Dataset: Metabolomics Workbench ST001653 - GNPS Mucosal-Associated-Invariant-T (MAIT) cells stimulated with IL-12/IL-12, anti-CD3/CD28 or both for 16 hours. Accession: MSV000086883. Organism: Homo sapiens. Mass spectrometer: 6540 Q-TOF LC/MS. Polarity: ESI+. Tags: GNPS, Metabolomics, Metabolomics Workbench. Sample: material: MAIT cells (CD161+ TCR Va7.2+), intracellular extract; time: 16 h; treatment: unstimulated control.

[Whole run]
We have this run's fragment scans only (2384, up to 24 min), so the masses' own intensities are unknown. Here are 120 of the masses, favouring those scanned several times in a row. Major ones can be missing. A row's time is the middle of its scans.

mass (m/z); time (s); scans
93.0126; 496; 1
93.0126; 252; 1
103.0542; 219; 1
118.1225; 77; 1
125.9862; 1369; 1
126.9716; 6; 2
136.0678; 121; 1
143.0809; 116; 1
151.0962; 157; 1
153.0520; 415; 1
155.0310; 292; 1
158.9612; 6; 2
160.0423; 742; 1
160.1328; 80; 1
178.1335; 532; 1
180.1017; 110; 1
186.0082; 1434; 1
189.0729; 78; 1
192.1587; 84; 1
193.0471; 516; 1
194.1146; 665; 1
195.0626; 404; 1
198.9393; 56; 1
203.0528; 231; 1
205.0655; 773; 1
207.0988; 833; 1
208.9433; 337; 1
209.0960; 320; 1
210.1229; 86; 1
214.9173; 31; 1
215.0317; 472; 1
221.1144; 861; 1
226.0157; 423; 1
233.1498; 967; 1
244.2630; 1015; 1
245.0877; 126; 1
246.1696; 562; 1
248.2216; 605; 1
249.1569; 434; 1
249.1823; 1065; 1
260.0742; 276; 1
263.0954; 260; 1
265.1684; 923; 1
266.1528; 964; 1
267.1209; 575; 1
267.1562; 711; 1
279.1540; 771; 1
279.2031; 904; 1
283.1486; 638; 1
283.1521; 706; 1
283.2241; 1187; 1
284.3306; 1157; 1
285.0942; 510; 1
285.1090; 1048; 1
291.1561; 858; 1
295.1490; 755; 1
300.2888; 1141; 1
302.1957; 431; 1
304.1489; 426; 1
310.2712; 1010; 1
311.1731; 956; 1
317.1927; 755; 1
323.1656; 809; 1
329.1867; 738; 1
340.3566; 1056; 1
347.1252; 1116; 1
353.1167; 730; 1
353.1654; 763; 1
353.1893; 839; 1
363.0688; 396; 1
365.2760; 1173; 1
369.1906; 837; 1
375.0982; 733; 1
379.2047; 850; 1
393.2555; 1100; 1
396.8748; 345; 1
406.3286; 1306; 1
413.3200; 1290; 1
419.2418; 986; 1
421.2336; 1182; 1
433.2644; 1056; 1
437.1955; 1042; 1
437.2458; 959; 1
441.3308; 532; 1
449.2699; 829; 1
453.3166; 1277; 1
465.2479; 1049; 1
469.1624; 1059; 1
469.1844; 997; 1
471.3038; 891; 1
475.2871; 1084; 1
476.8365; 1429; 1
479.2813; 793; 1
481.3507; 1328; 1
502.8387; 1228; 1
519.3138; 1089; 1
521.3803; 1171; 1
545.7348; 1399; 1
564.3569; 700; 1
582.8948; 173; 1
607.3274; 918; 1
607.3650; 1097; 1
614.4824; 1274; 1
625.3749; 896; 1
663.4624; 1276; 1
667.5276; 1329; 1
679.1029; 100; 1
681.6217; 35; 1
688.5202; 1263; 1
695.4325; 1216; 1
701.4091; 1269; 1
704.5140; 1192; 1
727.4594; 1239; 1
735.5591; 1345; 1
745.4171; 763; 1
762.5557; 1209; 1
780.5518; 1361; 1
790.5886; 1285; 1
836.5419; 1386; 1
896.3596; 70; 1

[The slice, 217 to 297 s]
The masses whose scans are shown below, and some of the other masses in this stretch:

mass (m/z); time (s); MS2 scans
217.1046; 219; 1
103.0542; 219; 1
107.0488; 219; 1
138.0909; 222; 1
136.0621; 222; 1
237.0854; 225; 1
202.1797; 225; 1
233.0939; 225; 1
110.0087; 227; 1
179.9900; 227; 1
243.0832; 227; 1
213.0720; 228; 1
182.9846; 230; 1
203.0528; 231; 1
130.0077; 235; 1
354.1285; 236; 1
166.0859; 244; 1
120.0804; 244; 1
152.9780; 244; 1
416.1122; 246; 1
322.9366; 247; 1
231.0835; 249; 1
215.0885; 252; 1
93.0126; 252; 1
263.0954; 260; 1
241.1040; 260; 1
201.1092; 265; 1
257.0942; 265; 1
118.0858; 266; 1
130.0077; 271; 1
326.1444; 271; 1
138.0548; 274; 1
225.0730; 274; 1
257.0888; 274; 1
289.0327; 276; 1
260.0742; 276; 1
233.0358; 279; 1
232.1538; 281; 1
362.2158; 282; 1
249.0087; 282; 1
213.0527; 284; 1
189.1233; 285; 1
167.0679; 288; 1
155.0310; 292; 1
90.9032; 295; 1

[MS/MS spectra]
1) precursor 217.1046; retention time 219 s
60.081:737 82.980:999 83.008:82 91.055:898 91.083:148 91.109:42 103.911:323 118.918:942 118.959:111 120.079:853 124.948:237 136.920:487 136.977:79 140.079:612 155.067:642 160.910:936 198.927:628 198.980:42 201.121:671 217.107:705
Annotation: Fragments with one fitting formula: 91.055 C7H7+, 60.081 C3H10N+. No formula scored well. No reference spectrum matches.

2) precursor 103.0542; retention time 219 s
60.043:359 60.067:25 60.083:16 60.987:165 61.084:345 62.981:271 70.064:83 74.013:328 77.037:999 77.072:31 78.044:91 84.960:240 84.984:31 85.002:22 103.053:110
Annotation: Ion formula C8H7+; adduct and structure open. A better scan would help confirm this. Some main peaks are unassigned, so the spectrum may be mixed.

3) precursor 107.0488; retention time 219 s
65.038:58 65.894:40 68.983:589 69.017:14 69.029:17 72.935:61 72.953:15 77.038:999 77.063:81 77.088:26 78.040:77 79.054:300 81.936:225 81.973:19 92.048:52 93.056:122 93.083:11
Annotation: Ion formula probably C7H7O+. A better scan would help confirm this.
Assigned peaks: 65.038: C5H5+ loss of C2H2O; 77.038: C6H5+ loss of CH2O; 79.054: C6H7+ loss of CO

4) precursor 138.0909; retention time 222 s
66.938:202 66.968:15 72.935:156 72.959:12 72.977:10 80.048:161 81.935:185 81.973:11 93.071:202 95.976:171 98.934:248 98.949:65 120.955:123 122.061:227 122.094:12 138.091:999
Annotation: Likely formula C8H11NO ([M+H]+, ion C8H12NO+).

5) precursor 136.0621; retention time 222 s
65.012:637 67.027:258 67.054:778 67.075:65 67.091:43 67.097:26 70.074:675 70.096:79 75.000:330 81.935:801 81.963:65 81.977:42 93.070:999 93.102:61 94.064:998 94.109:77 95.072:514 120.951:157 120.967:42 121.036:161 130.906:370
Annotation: Ion formula probably C5H6N5+. A better scan would help confirm this. Some main peaks are unassigned, so the spectrum may be mixed.

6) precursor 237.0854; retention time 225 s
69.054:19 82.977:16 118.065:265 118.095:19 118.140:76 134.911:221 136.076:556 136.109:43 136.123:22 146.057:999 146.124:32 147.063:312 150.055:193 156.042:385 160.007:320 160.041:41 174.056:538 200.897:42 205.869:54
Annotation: [M+H]+ of C11H12N2O4; best candidate, uncertain: Formylkynurenine, NC(CC(=O)c1ccccc1NC=O)C(=O)O. A better scan would help confirm this.
Assigned peaks: 118.065: C8H8N+ loss of C3H5NO4; 136.076: C8H10NO+ loss of C3H3NO3; 150.055: C8H8NO2+ loss of C3H5NO2; 156.042: C7H8O4+•; 174.056: C10H8NO2+ loss of CH5NO2
Structure candidates for C11H12N2O4 [M+H]+, most likely first: Formylkynurenine, NC(CC(=O)c1ccccc1NC=O)C(=O)O, p=0.53; 4-(2-aminophenyl)-2-formamido-4-oxobutanoic acid, Nc1ccccc1C(=O)CC(NC=O)C(=O)O, p=0.03; other, p=0.44

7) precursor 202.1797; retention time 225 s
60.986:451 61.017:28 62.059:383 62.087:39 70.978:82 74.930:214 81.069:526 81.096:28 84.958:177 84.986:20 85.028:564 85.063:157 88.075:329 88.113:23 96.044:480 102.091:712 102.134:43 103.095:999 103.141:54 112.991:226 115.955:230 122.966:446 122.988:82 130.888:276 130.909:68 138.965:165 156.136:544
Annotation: Likely formula C11H23NO2 ([M+H]+, ion C11H24NO2+). Some main peaks are unassigned, so the spectrum may be mixed.

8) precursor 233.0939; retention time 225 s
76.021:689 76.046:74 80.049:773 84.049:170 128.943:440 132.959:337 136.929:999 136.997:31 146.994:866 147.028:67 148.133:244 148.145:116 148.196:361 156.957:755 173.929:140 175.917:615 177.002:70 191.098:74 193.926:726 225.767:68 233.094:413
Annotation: Fragments with one fitting formula: 80.049 C5H6N+. No formula scored well. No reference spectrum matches.

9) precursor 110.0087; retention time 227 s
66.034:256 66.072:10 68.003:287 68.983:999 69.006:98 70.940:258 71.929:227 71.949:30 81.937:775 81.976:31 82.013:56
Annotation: Likely inorganic or metal-containing ion.

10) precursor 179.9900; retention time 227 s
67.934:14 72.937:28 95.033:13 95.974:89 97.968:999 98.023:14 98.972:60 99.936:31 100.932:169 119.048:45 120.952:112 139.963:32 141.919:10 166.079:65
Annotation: Likely inorganic or metal-containing ion.

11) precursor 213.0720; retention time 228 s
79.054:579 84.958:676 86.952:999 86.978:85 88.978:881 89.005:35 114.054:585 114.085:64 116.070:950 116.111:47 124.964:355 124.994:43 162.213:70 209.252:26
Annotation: No formula scored well. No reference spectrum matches.

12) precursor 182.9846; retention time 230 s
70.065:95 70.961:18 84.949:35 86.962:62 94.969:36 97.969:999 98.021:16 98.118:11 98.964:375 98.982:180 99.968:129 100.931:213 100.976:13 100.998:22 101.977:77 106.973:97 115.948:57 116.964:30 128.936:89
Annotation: Likely inorganic or metal-containing ion.

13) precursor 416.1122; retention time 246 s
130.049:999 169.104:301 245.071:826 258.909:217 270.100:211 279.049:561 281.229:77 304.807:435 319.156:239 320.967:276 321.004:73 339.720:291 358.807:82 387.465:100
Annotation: Fragments with one fitting formula: 130.049 C5H8NO3+. Formula candidates: C16H22N3O8S+ 0.11. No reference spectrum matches.

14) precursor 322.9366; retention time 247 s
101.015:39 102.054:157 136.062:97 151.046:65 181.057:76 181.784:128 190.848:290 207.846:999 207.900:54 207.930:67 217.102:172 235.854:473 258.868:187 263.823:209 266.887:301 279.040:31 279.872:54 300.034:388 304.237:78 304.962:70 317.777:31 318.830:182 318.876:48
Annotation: Likely inorganic or metal-containing ion.

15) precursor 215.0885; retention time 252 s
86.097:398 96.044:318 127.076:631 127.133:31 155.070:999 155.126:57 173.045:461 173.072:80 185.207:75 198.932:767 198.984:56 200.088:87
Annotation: Fragments with one fitting formula: 96.044 C5H6NO+. No formula scored well. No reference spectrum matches.

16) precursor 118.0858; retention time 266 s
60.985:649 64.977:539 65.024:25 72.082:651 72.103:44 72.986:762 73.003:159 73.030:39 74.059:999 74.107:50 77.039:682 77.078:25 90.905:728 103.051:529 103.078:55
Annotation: Ion formula C5H12NO2+; adduct and structure open. Some main peaks are unassigned, so the spectrum may be mixed.

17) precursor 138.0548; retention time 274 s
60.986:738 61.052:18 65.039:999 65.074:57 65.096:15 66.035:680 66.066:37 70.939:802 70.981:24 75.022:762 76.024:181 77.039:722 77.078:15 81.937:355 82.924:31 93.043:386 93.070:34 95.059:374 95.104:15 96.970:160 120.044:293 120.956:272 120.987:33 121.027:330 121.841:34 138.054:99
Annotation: Ion formula C7H8NO2+; adduct and structure open.
Assigned peaks: 65.039: C5H5+ loss of C2H3NO2; 66.035: C4H4N+ loss of C3H4O2; 77.039: C6H5+ loss of CH3NO2; 120.044: C7H6NO+ loss of H2O; 121.027: C7H5O2+ loss of NH3; 138.054: C7H8NO2+ precursor

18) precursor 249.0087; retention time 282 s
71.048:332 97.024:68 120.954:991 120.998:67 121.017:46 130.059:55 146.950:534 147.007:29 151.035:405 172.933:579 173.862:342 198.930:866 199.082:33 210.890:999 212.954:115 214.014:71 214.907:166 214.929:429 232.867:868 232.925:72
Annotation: Likely inorganic or metal-containing ion.

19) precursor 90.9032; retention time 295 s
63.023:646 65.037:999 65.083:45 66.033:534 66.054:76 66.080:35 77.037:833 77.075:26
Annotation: No formula scored well. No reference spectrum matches.

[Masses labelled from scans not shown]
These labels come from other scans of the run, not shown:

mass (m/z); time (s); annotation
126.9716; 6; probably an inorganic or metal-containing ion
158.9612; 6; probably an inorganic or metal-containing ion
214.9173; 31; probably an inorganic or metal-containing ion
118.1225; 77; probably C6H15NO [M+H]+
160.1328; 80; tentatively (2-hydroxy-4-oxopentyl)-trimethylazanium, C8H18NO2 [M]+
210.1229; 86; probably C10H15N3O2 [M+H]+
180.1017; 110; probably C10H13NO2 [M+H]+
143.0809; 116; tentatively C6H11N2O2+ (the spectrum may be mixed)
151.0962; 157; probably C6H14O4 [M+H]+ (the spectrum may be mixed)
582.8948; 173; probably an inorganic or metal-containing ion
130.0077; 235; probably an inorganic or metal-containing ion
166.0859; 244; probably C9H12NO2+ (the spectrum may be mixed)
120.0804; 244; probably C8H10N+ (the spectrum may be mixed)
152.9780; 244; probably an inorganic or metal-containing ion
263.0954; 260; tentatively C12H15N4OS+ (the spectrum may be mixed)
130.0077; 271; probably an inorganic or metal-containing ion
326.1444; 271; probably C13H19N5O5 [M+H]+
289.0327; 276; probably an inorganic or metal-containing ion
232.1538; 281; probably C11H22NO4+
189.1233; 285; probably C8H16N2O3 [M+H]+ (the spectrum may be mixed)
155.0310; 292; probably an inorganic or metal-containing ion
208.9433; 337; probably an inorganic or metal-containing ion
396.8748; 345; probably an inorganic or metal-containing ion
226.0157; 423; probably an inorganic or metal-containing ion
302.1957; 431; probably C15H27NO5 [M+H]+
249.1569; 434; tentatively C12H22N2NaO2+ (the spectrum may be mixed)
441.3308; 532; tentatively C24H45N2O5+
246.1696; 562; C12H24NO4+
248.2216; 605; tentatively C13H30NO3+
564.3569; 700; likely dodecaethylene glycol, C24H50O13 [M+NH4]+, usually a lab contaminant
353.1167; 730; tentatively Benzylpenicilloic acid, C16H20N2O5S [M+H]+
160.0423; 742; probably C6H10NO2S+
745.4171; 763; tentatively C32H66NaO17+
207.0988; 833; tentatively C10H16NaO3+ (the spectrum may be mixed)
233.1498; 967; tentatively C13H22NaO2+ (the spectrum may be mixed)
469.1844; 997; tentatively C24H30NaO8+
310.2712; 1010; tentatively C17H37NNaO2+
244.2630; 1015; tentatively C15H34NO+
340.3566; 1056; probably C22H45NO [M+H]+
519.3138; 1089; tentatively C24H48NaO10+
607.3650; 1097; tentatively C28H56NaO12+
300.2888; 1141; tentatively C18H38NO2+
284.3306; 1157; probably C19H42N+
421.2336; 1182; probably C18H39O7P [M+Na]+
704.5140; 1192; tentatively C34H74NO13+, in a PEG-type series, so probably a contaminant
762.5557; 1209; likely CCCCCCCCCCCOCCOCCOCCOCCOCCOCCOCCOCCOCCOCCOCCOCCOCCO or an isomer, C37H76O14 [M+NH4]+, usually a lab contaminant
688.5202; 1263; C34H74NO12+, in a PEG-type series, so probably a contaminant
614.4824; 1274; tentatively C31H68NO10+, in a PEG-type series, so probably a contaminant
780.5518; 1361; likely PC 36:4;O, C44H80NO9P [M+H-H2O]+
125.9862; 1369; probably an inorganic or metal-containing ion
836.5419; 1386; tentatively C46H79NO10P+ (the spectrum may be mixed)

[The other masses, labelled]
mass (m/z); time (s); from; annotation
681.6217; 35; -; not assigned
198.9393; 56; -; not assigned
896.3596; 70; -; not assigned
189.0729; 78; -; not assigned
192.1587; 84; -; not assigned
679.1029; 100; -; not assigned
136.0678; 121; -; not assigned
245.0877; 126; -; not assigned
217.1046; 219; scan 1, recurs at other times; not assigned (perhaps background, or a peak's tail)
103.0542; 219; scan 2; probably C8H7+ (the spectrum may be mixed)
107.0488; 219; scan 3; tentatively C7H7O+
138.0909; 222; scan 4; probably C8H11NO [M+H]+
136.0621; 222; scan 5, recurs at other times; tentatively C5H6N5+ (the spectrum may be mixed) (perhaps background, or a peak's tail)
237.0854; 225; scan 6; tentatively Formylkynurenine, C11H12N2O4 [M+H]+
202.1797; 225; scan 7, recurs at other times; probably C11H23NO2 [M+H]+ (the spectrum may be mixed) (perhaps background, or a peak's tail)
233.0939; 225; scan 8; not assigned
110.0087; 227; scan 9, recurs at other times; probably an inorganic or metal-containing ion (perhaps background, or a peak's tail)
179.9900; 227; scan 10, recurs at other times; probably an inorganic or metal-containing ion (perhaps background, or a peak's tail)
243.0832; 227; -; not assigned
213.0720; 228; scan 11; not assigned
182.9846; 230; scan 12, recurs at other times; probably an inorganic or metal-containing ion (perhaps background, or a peak's tail)
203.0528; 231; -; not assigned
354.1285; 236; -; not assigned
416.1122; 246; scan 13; not assigned
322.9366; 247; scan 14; probably an inorganic or metal-containing ion
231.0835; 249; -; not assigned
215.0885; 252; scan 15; not assigned
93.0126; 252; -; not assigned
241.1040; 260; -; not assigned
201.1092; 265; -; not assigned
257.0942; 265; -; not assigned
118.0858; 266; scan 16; probably C5H12NO2+ (the spectrum may be mixed)
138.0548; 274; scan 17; C7H8NO2+
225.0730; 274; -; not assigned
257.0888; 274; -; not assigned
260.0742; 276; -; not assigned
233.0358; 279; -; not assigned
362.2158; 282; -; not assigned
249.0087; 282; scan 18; probably an inorganic or metal-containing ion
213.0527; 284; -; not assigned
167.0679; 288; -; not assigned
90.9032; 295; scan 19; not assigned
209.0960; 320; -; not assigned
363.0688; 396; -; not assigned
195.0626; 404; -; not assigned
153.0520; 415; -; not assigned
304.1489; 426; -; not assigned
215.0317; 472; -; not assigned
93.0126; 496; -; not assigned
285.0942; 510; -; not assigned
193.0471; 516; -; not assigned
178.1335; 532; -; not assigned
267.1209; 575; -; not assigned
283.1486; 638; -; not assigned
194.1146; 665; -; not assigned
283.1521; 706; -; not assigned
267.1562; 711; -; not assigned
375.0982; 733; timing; probably [M+Na]+ of the molecule that gives 353.1167 (tentatively Benzylpenicilloic acid)
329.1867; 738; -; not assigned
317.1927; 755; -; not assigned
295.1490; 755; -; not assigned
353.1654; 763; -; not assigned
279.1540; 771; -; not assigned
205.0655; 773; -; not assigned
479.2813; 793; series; likely a PEG-type polymer or detergent, one of a series with steps of C2H4O
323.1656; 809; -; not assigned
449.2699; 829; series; likely a PEG-type polymer or detergent, one of a series with steps of C2H4O
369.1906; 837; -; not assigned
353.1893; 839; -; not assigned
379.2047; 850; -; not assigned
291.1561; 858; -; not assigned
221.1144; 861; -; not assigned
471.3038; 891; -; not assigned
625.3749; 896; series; likely a PEG-type polymer or detergent, one of a series with steps of C2H4O
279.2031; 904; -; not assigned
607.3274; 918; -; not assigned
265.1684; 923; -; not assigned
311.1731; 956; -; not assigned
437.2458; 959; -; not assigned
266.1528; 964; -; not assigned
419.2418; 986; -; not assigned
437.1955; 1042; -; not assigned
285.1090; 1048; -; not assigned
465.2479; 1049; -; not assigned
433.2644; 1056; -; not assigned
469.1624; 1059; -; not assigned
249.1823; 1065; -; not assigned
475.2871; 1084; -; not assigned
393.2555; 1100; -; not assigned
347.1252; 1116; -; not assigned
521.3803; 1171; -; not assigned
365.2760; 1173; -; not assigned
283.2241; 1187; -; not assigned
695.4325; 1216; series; likely a PEG-type polymer or detergent, one of a series with steps of C2H4O
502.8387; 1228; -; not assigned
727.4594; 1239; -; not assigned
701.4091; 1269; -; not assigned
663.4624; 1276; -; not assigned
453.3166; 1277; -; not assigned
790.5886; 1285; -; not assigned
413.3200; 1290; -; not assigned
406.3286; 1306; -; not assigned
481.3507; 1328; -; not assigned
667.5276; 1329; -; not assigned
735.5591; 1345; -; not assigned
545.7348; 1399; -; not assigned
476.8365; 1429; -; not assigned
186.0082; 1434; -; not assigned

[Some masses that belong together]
- At 730 s, 2 masses probably come from one molecule, tentatively Benzylpenicilloic acid (C16H20N2O5S): 353.1167 [M+H]+ and 375.0982 [M+Na]+.